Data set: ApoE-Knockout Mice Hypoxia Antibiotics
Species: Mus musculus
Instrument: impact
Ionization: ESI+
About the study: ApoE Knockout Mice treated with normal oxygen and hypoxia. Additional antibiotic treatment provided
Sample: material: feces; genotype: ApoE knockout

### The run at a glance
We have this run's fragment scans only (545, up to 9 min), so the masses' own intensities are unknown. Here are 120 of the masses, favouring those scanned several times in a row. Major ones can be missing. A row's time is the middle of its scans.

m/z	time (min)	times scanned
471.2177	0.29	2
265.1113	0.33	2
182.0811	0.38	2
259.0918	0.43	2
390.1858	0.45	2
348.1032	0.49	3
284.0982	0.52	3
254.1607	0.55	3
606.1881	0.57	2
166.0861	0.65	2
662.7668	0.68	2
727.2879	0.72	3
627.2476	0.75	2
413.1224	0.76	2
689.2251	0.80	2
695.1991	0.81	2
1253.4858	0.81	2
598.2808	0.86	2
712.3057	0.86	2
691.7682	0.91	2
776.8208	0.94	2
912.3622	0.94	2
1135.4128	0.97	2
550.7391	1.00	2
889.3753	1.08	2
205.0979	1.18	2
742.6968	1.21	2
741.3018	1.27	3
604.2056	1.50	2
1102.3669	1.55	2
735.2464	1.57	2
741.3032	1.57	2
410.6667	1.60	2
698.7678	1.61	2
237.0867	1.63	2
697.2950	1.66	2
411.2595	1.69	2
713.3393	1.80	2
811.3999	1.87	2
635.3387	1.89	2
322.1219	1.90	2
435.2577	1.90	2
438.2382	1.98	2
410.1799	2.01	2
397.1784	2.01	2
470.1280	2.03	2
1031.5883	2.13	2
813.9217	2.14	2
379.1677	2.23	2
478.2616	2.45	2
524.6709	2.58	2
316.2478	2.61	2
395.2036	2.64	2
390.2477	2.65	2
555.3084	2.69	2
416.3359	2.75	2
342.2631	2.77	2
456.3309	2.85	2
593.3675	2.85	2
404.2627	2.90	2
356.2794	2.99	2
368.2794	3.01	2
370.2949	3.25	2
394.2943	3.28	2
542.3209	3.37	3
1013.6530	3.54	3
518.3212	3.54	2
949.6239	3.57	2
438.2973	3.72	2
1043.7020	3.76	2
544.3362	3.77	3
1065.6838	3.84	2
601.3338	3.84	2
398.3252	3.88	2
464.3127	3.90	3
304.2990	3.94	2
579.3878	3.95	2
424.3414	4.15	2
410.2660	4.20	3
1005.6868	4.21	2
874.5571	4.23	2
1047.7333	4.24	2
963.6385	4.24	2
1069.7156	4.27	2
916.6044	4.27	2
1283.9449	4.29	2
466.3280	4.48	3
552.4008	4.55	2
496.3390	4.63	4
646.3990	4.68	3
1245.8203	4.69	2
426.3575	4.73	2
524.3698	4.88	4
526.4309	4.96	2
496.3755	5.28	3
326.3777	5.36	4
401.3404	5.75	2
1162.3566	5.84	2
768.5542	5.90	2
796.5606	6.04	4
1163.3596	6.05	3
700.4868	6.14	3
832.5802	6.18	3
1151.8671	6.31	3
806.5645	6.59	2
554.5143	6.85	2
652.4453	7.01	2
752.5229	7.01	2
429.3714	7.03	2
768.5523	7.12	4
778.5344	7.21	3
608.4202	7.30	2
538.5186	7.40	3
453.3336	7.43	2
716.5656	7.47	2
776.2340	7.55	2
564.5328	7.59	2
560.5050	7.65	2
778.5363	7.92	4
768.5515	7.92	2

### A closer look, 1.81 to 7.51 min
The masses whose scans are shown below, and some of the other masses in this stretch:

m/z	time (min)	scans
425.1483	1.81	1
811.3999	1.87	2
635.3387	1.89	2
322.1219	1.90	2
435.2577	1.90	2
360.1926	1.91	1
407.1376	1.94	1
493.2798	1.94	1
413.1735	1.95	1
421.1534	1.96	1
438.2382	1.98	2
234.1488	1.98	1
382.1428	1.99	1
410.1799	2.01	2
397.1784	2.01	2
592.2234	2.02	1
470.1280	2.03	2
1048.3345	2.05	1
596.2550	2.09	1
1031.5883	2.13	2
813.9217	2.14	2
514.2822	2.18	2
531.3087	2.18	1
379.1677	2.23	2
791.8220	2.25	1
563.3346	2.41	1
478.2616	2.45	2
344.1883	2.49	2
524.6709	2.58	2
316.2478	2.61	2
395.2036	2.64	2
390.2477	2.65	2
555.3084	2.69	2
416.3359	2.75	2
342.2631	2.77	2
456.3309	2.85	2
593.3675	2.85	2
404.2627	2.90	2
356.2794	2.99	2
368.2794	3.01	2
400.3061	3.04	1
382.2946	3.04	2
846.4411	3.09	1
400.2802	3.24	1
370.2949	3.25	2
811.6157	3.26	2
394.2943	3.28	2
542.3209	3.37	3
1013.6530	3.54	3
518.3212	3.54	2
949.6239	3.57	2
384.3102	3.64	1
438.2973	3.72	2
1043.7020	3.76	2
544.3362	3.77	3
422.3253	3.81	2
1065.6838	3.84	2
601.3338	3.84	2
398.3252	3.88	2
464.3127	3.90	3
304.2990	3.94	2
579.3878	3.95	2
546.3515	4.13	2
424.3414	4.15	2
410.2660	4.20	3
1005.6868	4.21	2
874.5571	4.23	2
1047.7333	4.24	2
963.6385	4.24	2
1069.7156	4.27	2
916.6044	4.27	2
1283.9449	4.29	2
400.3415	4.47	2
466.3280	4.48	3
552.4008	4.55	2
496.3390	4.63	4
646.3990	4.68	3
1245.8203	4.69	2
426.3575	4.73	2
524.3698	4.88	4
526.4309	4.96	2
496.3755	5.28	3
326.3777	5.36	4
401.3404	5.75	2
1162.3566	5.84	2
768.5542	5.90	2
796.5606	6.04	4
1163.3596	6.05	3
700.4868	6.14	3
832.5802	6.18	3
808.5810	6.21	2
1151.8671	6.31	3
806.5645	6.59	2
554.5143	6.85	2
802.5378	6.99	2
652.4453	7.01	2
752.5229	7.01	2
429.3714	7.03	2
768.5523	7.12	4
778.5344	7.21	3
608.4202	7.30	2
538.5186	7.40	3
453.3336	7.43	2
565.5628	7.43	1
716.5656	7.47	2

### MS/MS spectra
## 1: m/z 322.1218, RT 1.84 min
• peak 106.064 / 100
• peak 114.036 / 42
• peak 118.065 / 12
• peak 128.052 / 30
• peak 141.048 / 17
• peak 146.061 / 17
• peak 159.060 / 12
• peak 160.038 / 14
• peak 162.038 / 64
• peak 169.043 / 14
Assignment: Assigned product ions: 114.036 C5H8NS+, 106.064 C7H8N+. Ion C15H20N3O3S+, likely [M+H]+ of C15H19N3O3S; structure open. Estimated probability 0.85.

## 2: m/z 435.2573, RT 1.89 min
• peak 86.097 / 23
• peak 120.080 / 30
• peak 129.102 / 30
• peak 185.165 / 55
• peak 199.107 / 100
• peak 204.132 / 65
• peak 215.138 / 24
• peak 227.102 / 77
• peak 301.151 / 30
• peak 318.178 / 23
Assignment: Low-mass fragments fit 120.080 C8H10N+, 86.097 C5H12N+.

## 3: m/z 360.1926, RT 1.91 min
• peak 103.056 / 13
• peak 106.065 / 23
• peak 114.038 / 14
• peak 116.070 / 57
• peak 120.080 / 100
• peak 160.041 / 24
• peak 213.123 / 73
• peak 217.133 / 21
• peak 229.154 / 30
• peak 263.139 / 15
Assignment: Ion formula probably C19H26N3O4+. This scan alone may not settle the call. Estimated probability 0.74.
Structure candidates for C19H25N3O4 [M+H]+, most likely first:
- Phe-Pro-Pro, NC(Cc1ccccc1)C(=O)N1CCCC1C(=O)N1CCCC1C(=O)O, p=0.23
- Pro-Phe-Pro, O=C(NC(Cc1ccccc1)C(=O)N1CCCC1C(=O)O)C1CCCN1, p=0.06
- none of these, p=0.71

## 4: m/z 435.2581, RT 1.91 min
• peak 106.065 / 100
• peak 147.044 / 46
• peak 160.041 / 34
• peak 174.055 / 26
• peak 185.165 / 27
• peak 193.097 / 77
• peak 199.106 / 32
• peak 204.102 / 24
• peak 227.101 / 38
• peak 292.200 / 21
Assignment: Ion formula probably C22H35N4O5+. This scan alone may not settle the call. Estimated probability 0.61.

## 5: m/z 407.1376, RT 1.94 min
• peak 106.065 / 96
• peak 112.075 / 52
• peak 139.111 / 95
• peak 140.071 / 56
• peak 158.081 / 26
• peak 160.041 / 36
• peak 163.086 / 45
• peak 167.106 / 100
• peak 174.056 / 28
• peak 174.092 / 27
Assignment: Peaks explained: 167.106 C10H15O2+, 163.086 C9H11N2O+, 140.071 C7H10NO2+, 139.111 C9H15O+, 112.075 C6H10NO+, 106.065 C7H8N+. [M+H]+ of C18H22N4O5S; a weak lead is CC1(C)SC2C(NC(=O)C(NC(=O)CN)c3ccccc3)C(=O)N2C1C(=O)O or something close to it. Estimated probability 0.51.
Structure candidates for C18H22N4O5S [M+H]+, most likely first:
- CC1(C)SC2C(NC(=O)C(NC(=O)CN)c3ccccc3)C(=O)N2C1C(=O)O, p=0.35
- CNC(=O)NC(C(=O)NC1C(=O)N2C1SC(C)(C)C2C(=O)O)c1ccccc1, p=0.10
- CC1(C)SC2C(NC(=O)C(N)c3ccccc3)C(=O)N2C1C(=O)NCC(=O)O (in silico), p=0.03
- none of these, p=0.52

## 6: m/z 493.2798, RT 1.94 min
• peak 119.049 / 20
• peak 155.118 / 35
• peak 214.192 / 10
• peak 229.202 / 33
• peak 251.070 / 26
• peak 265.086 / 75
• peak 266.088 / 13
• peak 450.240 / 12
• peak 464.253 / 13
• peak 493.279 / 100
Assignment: Assigned product ions: 265.086 C17H13O3+, 229.202 C11H25N4O+, 155.118 C8H15N2O+. Ion C28H37N4O4+, likely [M+H]+ of C28H36N4O4; structure open. Estimated probability 0.91.
Structure candidates for C28H36N4O4 [M+H]+, most likely first:
- O=C1C2c3cc(ccc3OC2c2ccc(O)cc2)C2CC(O)=NCCCN1CCCCNCCCN2, p=0.27
- O=C1CC2NCCCNCCCCN(CCCN1)C(=O)C=Cc1ccc(O)c(c1)Oc1ccc2cc1, p=0.15
- O=C1CC2NCCCNCCCCN(CCCN1)C(=O)C1c3c(cccc32)OC1c1ccc(O)cc1, p=0.14
- none of these, p=0.44

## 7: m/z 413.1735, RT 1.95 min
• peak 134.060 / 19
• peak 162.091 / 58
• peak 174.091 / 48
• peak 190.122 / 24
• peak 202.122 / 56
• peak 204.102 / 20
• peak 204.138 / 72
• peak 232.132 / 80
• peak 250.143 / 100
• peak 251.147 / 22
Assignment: Ion formula probably C19H29N2O6S+. This scan alone may not settle the call. Estimated probability 0.78.

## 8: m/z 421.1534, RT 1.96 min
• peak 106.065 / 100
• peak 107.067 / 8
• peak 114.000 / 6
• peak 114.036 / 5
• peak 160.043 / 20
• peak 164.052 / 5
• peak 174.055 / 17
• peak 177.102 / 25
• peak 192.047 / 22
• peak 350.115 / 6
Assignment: [M+H]+ of C19H24N4O5S; a weak lead is CC(N)C(=O)NC(C(=O)NC1C(=O)N2C1SC(C)(C)C2C(=O)O)c1ccccc1 or something close to it. Estimated probability 0.62.

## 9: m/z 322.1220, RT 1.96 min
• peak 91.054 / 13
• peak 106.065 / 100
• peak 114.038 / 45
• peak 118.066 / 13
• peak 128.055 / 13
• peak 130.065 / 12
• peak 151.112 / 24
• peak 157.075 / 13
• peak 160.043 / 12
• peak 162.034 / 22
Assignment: Peaks explained: 151.112 C10H15O+, 114.038 C5H8NS+, 106.065 C7H8N+. Ion C15H20N3O3S+, likely [M+H]+ of C15H19N3O3S; structure open. Estimated probability 0.82.

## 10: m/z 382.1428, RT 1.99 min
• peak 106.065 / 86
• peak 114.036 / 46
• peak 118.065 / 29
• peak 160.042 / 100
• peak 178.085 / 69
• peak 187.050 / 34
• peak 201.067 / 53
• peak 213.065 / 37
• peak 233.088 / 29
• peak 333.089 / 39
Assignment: Ion C17H24N3O5S+, likely [M+H]+ of C17H23N3O5S; structure open. Estimated probability 0.79. Likely class: Carboxylic acids and derivatives. This scan alone may not settle the call.

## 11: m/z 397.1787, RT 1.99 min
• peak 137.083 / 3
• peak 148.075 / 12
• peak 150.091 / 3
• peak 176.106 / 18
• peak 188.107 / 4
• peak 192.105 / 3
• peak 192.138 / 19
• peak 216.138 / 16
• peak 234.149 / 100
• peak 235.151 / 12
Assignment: Assigned product ions: 234.149 C14H20NO2+, 216.138 C14H18NO+, 192.138 C12H18NO+, 176.106 C11H14NO+, 148.075 C9H10NO+. Ion formula probably C19H29N2O5S+. Estimated probability 0.56.

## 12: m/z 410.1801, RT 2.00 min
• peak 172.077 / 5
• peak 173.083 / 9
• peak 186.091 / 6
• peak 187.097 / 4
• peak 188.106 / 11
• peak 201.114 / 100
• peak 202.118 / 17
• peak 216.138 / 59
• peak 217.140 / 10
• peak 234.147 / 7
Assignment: Ion formula probably C20H28NO8+. This scan alone may not settle the call. Estimated probability 0.71.

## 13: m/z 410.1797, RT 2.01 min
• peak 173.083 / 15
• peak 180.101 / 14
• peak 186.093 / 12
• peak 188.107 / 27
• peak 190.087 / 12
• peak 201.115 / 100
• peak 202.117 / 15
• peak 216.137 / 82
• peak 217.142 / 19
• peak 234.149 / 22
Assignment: Losses from the precursor: C6H8O6 to 234.149. Ion formula probably C20H28NO8+. This scan alone may not settle the call. Estimated probability 0.71.

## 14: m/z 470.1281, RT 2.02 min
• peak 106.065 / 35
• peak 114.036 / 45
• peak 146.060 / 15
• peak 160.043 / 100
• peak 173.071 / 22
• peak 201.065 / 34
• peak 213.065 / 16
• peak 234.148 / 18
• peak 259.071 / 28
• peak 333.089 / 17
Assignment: Probably not a sample metabolite as such: calcium adduct ion, CaC15H27N4O9Na+. Estimated probability 0.53.

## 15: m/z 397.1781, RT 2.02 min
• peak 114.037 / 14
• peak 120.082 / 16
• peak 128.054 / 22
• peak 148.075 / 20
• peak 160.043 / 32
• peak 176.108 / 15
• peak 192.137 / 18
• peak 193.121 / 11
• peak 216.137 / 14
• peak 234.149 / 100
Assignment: Ion C19H29N2O5S+, likely [M+H]+ of C19H28N2O5S; structure open. This scan alone may not settle the call. Estimated probability 0.72.
Structure candidates for C19H28N2O5S [M+H]+, most likely first:
- CSCCC(NC(=O)C(Cc1ccccc1)NC(=O)OC(C)(C)C)C(=O)O, p=0.06
- CC(=O)NC(CSC(CC(=O)NCCCCCO)c1ccccc1)C(=O)O (in silico), p=0.04
- none of these, p=0.90

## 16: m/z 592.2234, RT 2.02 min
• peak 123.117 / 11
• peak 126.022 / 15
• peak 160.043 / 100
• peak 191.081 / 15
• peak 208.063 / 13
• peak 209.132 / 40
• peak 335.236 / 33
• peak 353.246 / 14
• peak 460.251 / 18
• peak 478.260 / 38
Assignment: Ion formula probably C26H42NO10S2+. This scan alone may not settle the call. Estimated probability 0.89.

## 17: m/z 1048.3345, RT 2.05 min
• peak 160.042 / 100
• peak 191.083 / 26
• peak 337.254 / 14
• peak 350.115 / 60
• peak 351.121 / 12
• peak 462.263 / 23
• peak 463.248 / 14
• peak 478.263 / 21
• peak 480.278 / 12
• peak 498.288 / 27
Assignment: Likely CC1(C)SC(C(NC(=O)C(N)c2ccccc2)C(=O)NC(C(=O)NC(C(=O)NC(C(=O)NC2C(=O)N3C2SC(C)(C)C3C(=O)O)c2ccccc2)C2NC(C(=O)O)C(C)(C)S2)c2ccccc2)NC1C(=O)O or a close isomer (C48H57N9O12S3, [M+H]+). Estimated probability 0.70. Likely class: Peptidomimetics.

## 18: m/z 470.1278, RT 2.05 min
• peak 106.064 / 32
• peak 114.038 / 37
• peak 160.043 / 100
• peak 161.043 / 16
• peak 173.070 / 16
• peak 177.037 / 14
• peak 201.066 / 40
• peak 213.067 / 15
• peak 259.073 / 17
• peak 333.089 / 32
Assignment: Probably not a sample metabolite as such: calcium adduct ion, CaC15H27N4O9Na+. Estimated probability 0.53.

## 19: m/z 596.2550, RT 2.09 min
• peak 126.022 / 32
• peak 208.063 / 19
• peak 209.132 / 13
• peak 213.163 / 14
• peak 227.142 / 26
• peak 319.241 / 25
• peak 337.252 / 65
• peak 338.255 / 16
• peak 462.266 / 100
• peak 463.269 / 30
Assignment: Assigned ions: 337.252 C24H33O+, 126.022 C2H8NO3S+. [M+H]+ of C26H45NO10S2; a weak lead is 3-Sulfocholyltaurine, CC(CCC(=O)NCCS(=O)(=O)O)C1CCC2C3C(O)CC4CC(OS(=O)(=O)O)CCC4(C)C3CC(O)C12C or something close to it. Estimated probability 0.53.
Structure candidates for C26H45NO10S2 [M+H]+, most likely first:
- 3-Sulfocholyltaurine, CC(CCC(=O)NCCS(=O)(=O)O)C1CCC2C3C(O)CC4CC(OS(=O)(=O)O)CCC4(C)C3CC(O)C12C, p=0.40
- CC(CCC(=O)NCCS(=O)(=O)O)C1CCC2C3C(OS(=O)(=O)O)CC4CC(O)CCC4(C)C3CC(O)C12C, p=0.13
- CC(CCC(=O)NCCS(=O)(=O)O)C1CCC2C3C(OS(=O)(=O)O)C(O)C4CC(O)CCC4(C)C3CCC12C, p=0.06
- none of these, p=0.41

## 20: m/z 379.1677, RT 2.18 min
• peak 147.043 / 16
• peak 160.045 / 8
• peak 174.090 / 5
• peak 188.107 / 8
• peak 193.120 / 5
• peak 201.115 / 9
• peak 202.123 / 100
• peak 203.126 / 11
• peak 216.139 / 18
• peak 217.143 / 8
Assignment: Fragments: 216.139 C14H18NO+, 202.123 C13H16NO+. Ion formula probably C19H27N2O4S+. Estimated probability 0.66.
Structure candidates for C19H26N2O4S [M+H]+, most likely first:
- CCC(C)C(C(=O)NC(CCSC)C(=O)O)N1Cc2ccccc2C1=O (in silico), p=0.12
- none of these, p=0.88

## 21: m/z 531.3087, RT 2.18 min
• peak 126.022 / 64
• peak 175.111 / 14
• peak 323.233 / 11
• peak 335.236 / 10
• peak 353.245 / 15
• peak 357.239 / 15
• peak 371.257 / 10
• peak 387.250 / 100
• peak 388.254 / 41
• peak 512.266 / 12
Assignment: Ion formula probably C26H47N2O7S+. Another ion of the same compound would help confirm this. Estimated probability 0.70.

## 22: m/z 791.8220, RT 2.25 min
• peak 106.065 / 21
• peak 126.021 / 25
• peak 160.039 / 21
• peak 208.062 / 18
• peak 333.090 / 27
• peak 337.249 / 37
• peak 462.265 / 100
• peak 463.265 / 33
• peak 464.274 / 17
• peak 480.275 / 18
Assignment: Low-mass fragments fit 106.065 C7H8N+.

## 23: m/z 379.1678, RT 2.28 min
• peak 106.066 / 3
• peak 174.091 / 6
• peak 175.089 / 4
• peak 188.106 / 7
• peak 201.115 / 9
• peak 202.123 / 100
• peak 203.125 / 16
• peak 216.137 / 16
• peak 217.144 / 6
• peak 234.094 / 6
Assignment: Ion C19H27N2O4S+, likely [M+H]+ of C19H26N2O4S; structure open. This scan alone may not settle the call. Estimated probability 0.73.

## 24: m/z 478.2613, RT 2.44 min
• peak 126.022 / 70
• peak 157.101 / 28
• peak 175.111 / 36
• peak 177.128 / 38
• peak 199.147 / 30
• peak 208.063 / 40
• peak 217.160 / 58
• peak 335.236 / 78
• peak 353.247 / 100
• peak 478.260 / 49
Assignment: Fragments: 353.247 C24H33O2+, 335.236 C24H31O+, 177.128 C12H17O+. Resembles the [M+H]+ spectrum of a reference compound (CC(CCC(=O)O)C1CCC2C3=CC=C4CC(=O)CCC4(C)C3CCC21C, m/z 371.2581); the precursor differs by +C2H5NO2S. Likely C26H39NO5S, observed as [M+H]+. The formula is firmer than the structure.

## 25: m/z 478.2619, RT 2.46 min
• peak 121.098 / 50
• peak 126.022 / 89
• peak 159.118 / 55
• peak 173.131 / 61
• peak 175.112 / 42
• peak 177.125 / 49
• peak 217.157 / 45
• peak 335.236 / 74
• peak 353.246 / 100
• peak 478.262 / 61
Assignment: Ion C26H40NO5S+, likely [M+H]+ of C26H39NO5S; structure open. Estimated probability 0.85. Likely class: Steroids and steroid derivatives. This scan alone may not settle the call.
Structure candidates, most likely first:
- CC(CCC(=O)NCCS(=O)(=O)O)C1CCC2C3C=CC4=CC(=O)CCC4(C)C3CCC12C as [M+H]+ (in silico), p=0.15
- CC(CCC(=O)NCCS(=O)(=O)O)C1CCC2C3C(O)CC4=CC(=O)CCC4(C)C3CCC12C as [M+H-H2O]+, p=0.05
- none of these, p=0.80

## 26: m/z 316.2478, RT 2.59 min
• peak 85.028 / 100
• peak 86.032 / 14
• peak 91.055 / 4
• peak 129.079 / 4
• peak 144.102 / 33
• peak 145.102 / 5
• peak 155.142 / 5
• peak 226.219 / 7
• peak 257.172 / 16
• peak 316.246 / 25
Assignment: Fragments: 144.102 C7H14NO2+, 85.028 C4H5O2+. Composition C17H34NO4+; not identified further. Estimated probability 1.00.

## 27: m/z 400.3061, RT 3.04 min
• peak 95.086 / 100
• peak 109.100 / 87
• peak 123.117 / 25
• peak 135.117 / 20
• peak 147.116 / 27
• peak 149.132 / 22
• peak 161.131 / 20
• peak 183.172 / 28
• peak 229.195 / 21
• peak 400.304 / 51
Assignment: Peaks explained: 149.132 C11H17+, 147.116 C11H15+, 135.117 C10H15+, 123.117 C9H15+, 95.086 C7H11+. Ion formula probably C22H42NO5+. Estimated probability 0.54.

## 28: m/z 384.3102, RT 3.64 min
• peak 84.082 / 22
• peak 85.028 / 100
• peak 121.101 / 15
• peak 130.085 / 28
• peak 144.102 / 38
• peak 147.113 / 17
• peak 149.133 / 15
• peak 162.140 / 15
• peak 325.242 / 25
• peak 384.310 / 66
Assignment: Composition C22H42NO4+; not identified further. Estimated probability 0.91.

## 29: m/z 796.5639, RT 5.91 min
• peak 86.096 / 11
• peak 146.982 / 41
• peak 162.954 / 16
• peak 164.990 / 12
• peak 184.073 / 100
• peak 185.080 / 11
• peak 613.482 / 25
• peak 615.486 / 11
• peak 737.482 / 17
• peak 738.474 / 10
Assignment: Assigned product ions: 615.486 C39H68O3P+, 184.073 C5H15NO4P+, 86.096 C5H12N+. A weak lead: PC O-40:9, C48H80NO7P, [M+H-H2O]+.

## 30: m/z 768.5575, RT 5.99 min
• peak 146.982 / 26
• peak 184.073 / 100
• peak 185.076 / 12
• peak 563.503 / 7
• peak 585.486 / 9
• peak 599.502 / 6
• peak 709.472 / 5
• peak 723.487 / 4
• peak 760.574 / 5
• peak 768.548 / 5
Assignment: Ion formula probably C43H79NO8P+.

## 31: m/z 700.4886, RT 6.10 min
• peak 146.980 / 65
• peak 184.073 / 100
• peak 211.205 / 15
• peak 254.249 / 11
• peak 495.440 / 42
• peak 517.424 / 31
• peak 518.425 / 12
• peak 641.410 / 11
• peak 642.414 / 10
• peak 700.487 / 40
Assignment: Composition C36H72NNaO8P+; not identified further. Estimated probability 1.00.

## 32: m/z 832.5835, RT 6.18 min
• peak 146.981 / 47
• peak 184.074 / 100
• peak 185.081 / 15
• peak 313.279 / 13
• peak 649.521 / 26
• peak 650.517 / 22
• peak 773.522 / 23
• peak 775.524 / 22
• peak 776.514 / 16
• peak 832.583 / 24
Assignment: Peaks explained: 775.524 C45H76O8P+, 185.081 C9H13O4+. Ion formula probably C48H83NO8P+.

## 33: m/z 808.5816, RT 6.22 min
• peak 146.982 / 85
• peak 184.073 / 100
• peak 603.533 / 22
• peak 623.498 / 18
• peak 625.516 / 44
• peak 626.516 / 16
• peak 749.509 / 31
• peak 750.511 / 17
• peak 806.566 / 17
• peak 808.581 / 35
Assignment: Losses from the precursor: C3H9N to 749.509. Composition C44H84NNaO8P+; not identified further. Estimated probability 0.93. Likely class: Glycerophospholipids. This scan alone may not settle the call.

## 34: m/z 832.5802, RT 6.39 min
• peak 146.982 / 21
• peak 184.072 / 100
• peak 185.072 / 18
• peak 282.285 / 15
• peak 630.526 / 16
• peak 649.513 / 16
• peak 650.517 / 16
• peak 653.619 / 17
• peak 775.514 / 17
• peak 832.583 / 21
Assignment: Likely the lipid PC 40:7 (C48H82NO8P, [M+H]+). This scan alone may not settle the call. Estimated probability 0.81.

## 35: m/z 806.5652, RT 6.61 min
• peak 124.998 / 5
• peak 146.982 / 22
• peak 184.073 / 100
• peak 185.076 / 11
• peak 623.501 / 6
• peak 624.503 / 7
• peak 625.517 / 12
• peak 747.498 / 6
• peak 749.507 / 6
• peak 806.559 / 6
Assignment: Ion C46H81NO8P+, likely [M+H]+ of C46H80NO8P; structure open. This scan alone may not settle the call. Estimated probability 0.78.

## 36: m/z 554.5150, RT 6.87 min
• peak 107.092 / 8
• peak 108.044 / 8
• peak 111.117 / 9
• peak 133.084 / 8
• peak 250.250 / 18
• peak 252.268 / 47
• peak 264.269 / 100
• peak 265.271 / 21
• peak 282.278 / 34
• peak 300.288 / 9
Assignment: Peaks explained: 282.278 C18H36NO+, 264.269 C18H34N+, 252.268 C17H34N+. Likely the lipid Cer 34:1;O3 (C34H67NO4, [M+H]+). Estimated probability 0.76.

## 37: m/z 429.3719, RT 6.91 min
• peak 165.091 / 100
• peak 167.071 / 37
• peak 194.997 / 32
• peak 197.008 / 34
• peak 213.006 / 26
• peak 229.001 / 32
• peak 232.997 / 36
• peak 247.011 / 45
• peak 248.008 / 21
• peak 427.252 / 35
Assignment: Composition C29H49O2+; not identified further. Some main peaks are unassigned, so the spectrum may be mixed.

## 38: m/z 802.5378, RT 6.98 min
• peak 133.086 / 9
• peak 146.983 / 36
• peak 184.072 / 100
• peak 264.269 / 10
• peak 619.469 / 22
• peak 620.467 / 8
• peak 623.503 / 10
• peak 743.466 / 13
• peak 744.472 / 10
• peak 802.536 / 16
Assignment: Losses from the precursor: C3H9N to 743.466. Assigned ions: 743.466 C43H68O8P+, 184.072 C5H15NO4P+. Likely the lipid PC 38:8 (C46H76NO8P, [M+H]+). Estimated probability 0.89.

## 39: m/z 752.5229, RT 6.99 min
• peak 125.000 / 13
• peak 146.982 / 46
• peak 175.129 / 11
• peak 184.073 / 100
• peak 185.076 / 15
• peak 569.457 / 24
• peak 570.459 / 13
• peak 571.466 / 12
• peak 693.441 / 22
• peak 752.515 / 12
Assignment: Likely the lipid PC 34:5 (C42H74NO8P, [M+H]+). This scan alone may not settle the call. Estimated probability 0.81.

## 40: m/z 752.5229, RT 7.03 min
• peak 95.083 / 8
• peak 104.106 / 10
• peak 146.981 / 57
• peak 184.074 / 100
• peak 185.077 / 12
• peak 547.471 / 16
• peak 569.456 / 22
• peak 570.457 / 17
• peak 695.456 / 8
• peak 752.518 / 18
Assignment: Assigned ions: 547.471 C35H63O4+, 184.074 C5H15NO4P+, 104.106 C5H14NO+. Ion formula probably C42H75NO8P+. Estimated probability 0.50.

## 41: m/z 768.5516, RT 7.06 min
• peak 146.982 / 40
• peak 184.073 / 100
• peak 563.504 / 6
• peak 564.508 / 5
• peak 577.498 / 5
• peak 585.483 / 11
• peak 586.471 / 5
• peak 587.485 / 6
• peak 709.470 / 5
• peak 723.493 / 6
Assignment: Ion formula probably C43H79NO8P+.

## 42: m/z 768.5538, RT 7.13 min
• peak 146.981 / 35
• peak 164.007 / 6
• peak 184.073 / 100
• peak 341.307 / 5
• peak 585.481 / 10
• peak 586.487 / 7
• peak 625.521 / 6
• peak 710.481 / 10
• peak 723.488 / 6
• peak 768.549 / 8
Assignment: Assigned product ions: 625.521 C41H69O4+, 184.073 C5H15NO4P+. Ion C43H79NO8P+, likely [M+H]+ of C43H78NO8P; structure open. Estimated probability 0.94.

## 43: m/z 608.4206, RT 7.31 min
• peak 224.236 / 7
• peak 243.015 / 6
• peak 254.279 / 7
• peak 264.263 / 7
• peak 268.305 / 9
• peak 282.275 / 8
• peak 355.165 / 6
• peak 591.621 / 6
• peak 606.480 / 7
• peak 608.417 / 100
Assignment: Ion formula probably C36H60NNaO3P+. Another ion of the same compound would help confirm this.

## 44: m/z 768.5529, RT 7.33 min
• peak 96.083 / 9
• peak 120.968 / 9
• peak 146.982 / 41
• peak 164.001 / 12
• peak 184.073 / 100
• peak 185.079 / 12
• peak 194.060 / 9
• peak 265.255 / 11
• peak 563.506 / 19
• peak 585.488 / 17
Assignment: Assigned ions: 585.488 C38H65O4+, 184.073 C5H15NO4P+. Ion formula probably C43H79NO8P+.

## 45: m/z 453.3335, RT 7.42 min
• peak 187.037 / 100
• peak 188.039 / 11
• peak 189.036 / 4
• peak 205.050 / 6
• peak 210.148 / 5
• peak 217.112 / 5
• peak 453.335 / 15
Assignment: Ion formula probably C28H46NaO3+. Estimated probability 0.58.
Structure candidates for C28H46O3 [M+Na]+, most likely first:
- Cc1c(O)cc2c(c1C=O)OC(C)(CCCC(C)CCCC(C)CCCC(C)C)CC2, p=0.11
- Cc1cc(O)c(C=O)c2c1OC(C)(CCCC(C)CCCC(C)CCCC(C)C)CC2, p=0.10
- CC(=O)c1c(O)ccc2c1OC(C)(CCCC(C)CCCC(C)CCCC(C)C)CC2, p=0.06
- CC(=O)c1cc2c(cc1O)OC(C)(CCCC(C)CCCC(C)CCCC(C)C)CC2, p=0.04
- none of these, p=0.69

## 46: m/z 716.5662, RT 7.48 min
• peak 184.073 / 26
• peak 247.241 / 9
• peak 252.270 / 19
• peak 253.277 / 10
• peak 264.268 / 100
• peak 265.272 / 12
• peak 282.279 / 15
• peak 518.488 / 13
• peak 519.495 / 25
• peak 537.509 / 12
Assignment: Assigned product ions: 282.279 C18H36NO+, 264.268 C18H34N+, 247.241 C18H31+. Likely the lipid HexCer 34:1;O3 (C40H77NO9, [M+H]+). Estimated probability 0.76.

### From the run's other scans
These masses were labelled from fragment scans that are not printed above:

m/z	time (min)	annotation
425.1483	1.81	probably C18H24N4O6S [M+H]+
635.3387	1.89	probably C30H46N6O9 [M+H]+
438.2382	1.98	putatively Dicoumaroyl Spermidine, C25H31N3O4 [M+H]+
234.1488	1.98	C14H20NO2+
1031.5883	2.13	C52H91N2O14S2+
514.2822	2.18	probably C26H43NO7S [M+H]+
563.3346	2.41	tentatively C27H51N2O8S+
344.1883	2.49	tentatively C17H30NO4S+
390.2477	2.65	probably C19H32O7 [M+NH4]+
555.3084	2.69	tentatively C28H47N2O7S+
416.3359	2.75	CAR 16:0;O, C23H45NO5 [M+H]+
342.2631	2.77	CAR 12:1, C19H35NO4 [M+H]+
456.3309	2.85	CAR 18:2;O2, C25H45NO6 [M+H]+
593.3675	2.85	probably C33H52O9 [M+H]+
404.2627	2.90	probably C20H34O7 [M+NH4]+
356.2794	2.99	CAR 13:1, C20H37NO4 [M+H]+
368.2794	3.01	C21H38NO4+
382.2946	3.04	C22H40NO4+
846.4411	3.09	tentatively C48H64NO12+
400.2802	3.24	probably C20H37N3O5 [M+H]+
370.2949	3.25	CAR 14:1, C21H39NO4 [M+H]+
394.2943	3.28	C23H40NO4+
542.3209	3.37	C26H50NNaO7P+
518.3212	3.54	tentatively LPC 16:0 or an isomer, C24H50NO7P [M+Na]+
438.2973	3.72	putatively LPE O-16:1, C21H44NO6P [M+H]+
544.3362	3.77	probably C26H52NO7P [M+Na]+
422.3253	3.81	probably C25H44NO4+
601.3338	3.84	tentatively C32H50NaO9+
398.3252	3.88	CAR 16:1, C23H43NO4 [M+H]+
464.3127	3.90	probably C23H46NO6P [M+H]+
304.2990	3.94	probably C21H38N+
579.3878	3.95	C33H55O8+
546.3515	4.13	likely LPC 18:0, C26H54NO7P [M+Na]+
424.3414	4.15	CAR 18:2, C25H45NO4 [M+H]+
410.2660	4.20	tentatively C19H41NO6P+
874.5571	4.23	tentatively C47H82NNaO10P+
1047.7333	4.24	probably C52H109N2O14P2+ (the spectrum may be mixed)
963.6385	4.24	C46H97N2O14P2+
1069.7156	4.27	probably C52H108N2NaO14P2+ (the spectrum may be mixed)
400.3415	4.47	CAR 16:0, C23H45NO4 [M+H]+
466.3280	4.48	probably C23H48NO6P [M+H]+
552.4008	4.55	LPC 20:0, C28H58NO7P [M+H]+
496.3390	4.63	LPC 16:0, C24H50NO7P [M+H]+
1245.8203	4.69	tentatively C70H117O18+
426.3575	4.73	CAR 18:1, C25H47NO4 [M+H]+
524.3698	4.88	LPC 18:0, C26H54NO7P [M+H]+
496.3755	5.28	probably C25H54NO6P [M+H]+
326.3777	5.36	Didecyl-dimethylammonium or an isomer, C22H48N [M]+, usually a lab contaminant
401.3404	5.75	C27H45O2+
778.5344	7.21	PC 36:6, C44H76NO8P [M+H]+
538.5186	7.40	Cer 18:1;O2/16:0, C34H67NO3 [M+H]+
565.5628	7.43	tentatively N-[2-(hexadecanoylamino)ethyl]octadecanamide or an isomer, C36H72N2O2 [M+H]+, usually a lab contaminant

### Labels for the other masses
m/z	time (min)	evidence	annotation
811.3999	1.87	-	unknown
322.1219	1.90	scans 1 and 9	probably C15H19N3O3S [M+H]+
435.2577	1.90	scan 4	tentatively C22H35N4O5+
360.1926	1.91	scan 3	tentatively C19H26N3O4+
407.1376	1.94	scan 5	tentatively CC1(C)SC2C(NC(=O)C(NC(=O)CN)c3ccccc3)C(=O)N2C1C(=O)O or an isomer, C18H22N4O5S [M+H]+
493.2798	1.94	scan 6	probably C28H36N4O4 [M+H]+
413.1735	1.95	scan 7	tentatively C19H29N2O6S+
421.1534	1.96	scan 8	tentatively CC(N)C(=O)NC(C(=O)NC1C(=O)N2C1SC(C)(C)C2C(=O)O)c1ccccc1 or an isomer, C19H24N4O5S [M+H]+
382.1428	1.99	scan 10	probably C17H23N3O5S [M+H]+
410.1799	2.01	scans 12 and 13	tentatively C20H28NO8+
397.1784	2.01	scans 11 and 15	probably C19H28N2O5S [M+H]+
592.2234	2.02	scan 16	tentatively C26H42NO10S2+
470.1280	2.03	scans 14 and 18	probably a calcium adduct ion
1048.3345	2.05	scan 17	likely CC1(C)SC(C(NC(=O)C(N)c2ccccc2)C(=O)NC(C(=O)NC(C(=O)NC(C(=O)NC2C(=O)N3C2SC(C)(C)C3C(=O)O)c2ccccc2)C2NC(C(=O)O)C(C)(C)S2)c2ccccc2)NC1C(=O)O or an isomer, C48H57N9O12S3 [M+H]+
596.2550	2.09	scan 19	tentatively 3-Sulfocholyltaurine or an isomer, C26H45NO10S2 [M+H]+
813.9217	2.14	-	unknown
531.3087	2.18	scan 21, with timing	probably [M+NH4]+ of the molecule that gives 514.2822 (C26H43NO7S)
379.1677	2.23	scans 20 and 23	probably C19H26N2O4S [M+H]+
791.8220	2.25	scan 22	unknown
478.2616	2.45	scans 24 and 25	probably C26H39NO5S [M+H]+
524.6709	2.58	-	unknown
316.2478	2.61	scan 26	C17H34NO4+
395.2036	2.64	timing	probably [M+Na]+ of the molecule that gives 390.2477 (C19H32O7)
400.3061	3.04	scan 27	tentatively C22H42NO5+
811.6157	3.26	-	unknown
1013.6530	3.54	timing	probably [2M+Na]+ of the molecule that gives 518.3212 (tentatively LPC 16:0 or an isomer)
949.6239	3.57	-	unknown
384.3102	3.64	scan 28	C22H42NO4+
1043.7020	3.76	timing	probably [2M+H]+ of the molecule that gives 544.3362 (C26H52NO7P)
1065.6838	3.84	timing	probably [2M+Na]+ of the molecule that gives 544.3362 (C26H52NO7P)
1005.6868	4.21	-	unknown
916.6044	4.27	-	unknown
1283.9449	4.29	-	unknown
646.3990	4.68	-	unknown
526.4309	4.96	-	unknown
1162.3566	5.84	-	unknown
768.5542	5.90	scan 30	tentatively C43H79NO8P+
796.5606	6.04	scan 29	tentatively PC O-40:9, C48H80NO7P [M+H-H2O]+
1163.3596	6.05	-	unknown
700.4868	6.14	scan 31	C36H72NNaO8P+
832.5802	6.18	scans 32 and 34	likely PC 40:7, C48H82NO8P [M+H]+
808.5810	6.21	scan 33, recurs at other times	probably C44H84NNaO8P+ (perhaps background, or a peak's tail)
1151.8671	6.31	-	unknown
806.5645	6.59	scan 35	probably C46H80NO8P [M+H]+
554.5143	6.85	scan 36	likely Cer 34:1;O3, C34H67NO4 [M+H]+
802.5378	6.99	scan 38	likely PC 38:8, C46H76NO8P [M+H]+
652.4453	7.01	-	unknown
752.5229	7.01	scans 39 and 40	likely PC 34:5, C42H74NO8P [M+H]+
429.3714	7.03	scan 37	probably C29H49O2+ (the spectrum may be mixed)
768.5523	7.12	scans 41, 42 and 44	probably C43H78NO8P [M+H]+
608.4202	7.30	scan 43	tentatively C36H60NNaO3P+
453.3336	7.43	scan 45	tentatively C28H46NaO3+
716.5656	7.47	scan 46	likely HexCer 34:1;O3, C40H77NO9 [M+H]+

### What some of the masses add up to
- At 2.18 min, 2 masses probably come from one molecule, C26H43NO7S: 514.2822 [M+H]+ and 531.3087 [M+NH4]+.
- At 2.65 min, 2 masses probably come from one molecule, C19H32O7: 390.2477 [M+NH4]+ and 395.2036 [M+Na]+.
- At 3.54 min, 2 masses probably come from one molecule, tentatively LPC 16:0 or an isomer (C24H50NO7P): 518.3212 [M+Na]+ and 1013.6530 [2M+Na]+.
- At 3.77 min, 3 masses probably come from one molecule, C26H52NO7P: 544.3362 [M+Na]+, 1043.7020 [2M+H]+ and 1065.6838 [2M+Na]+.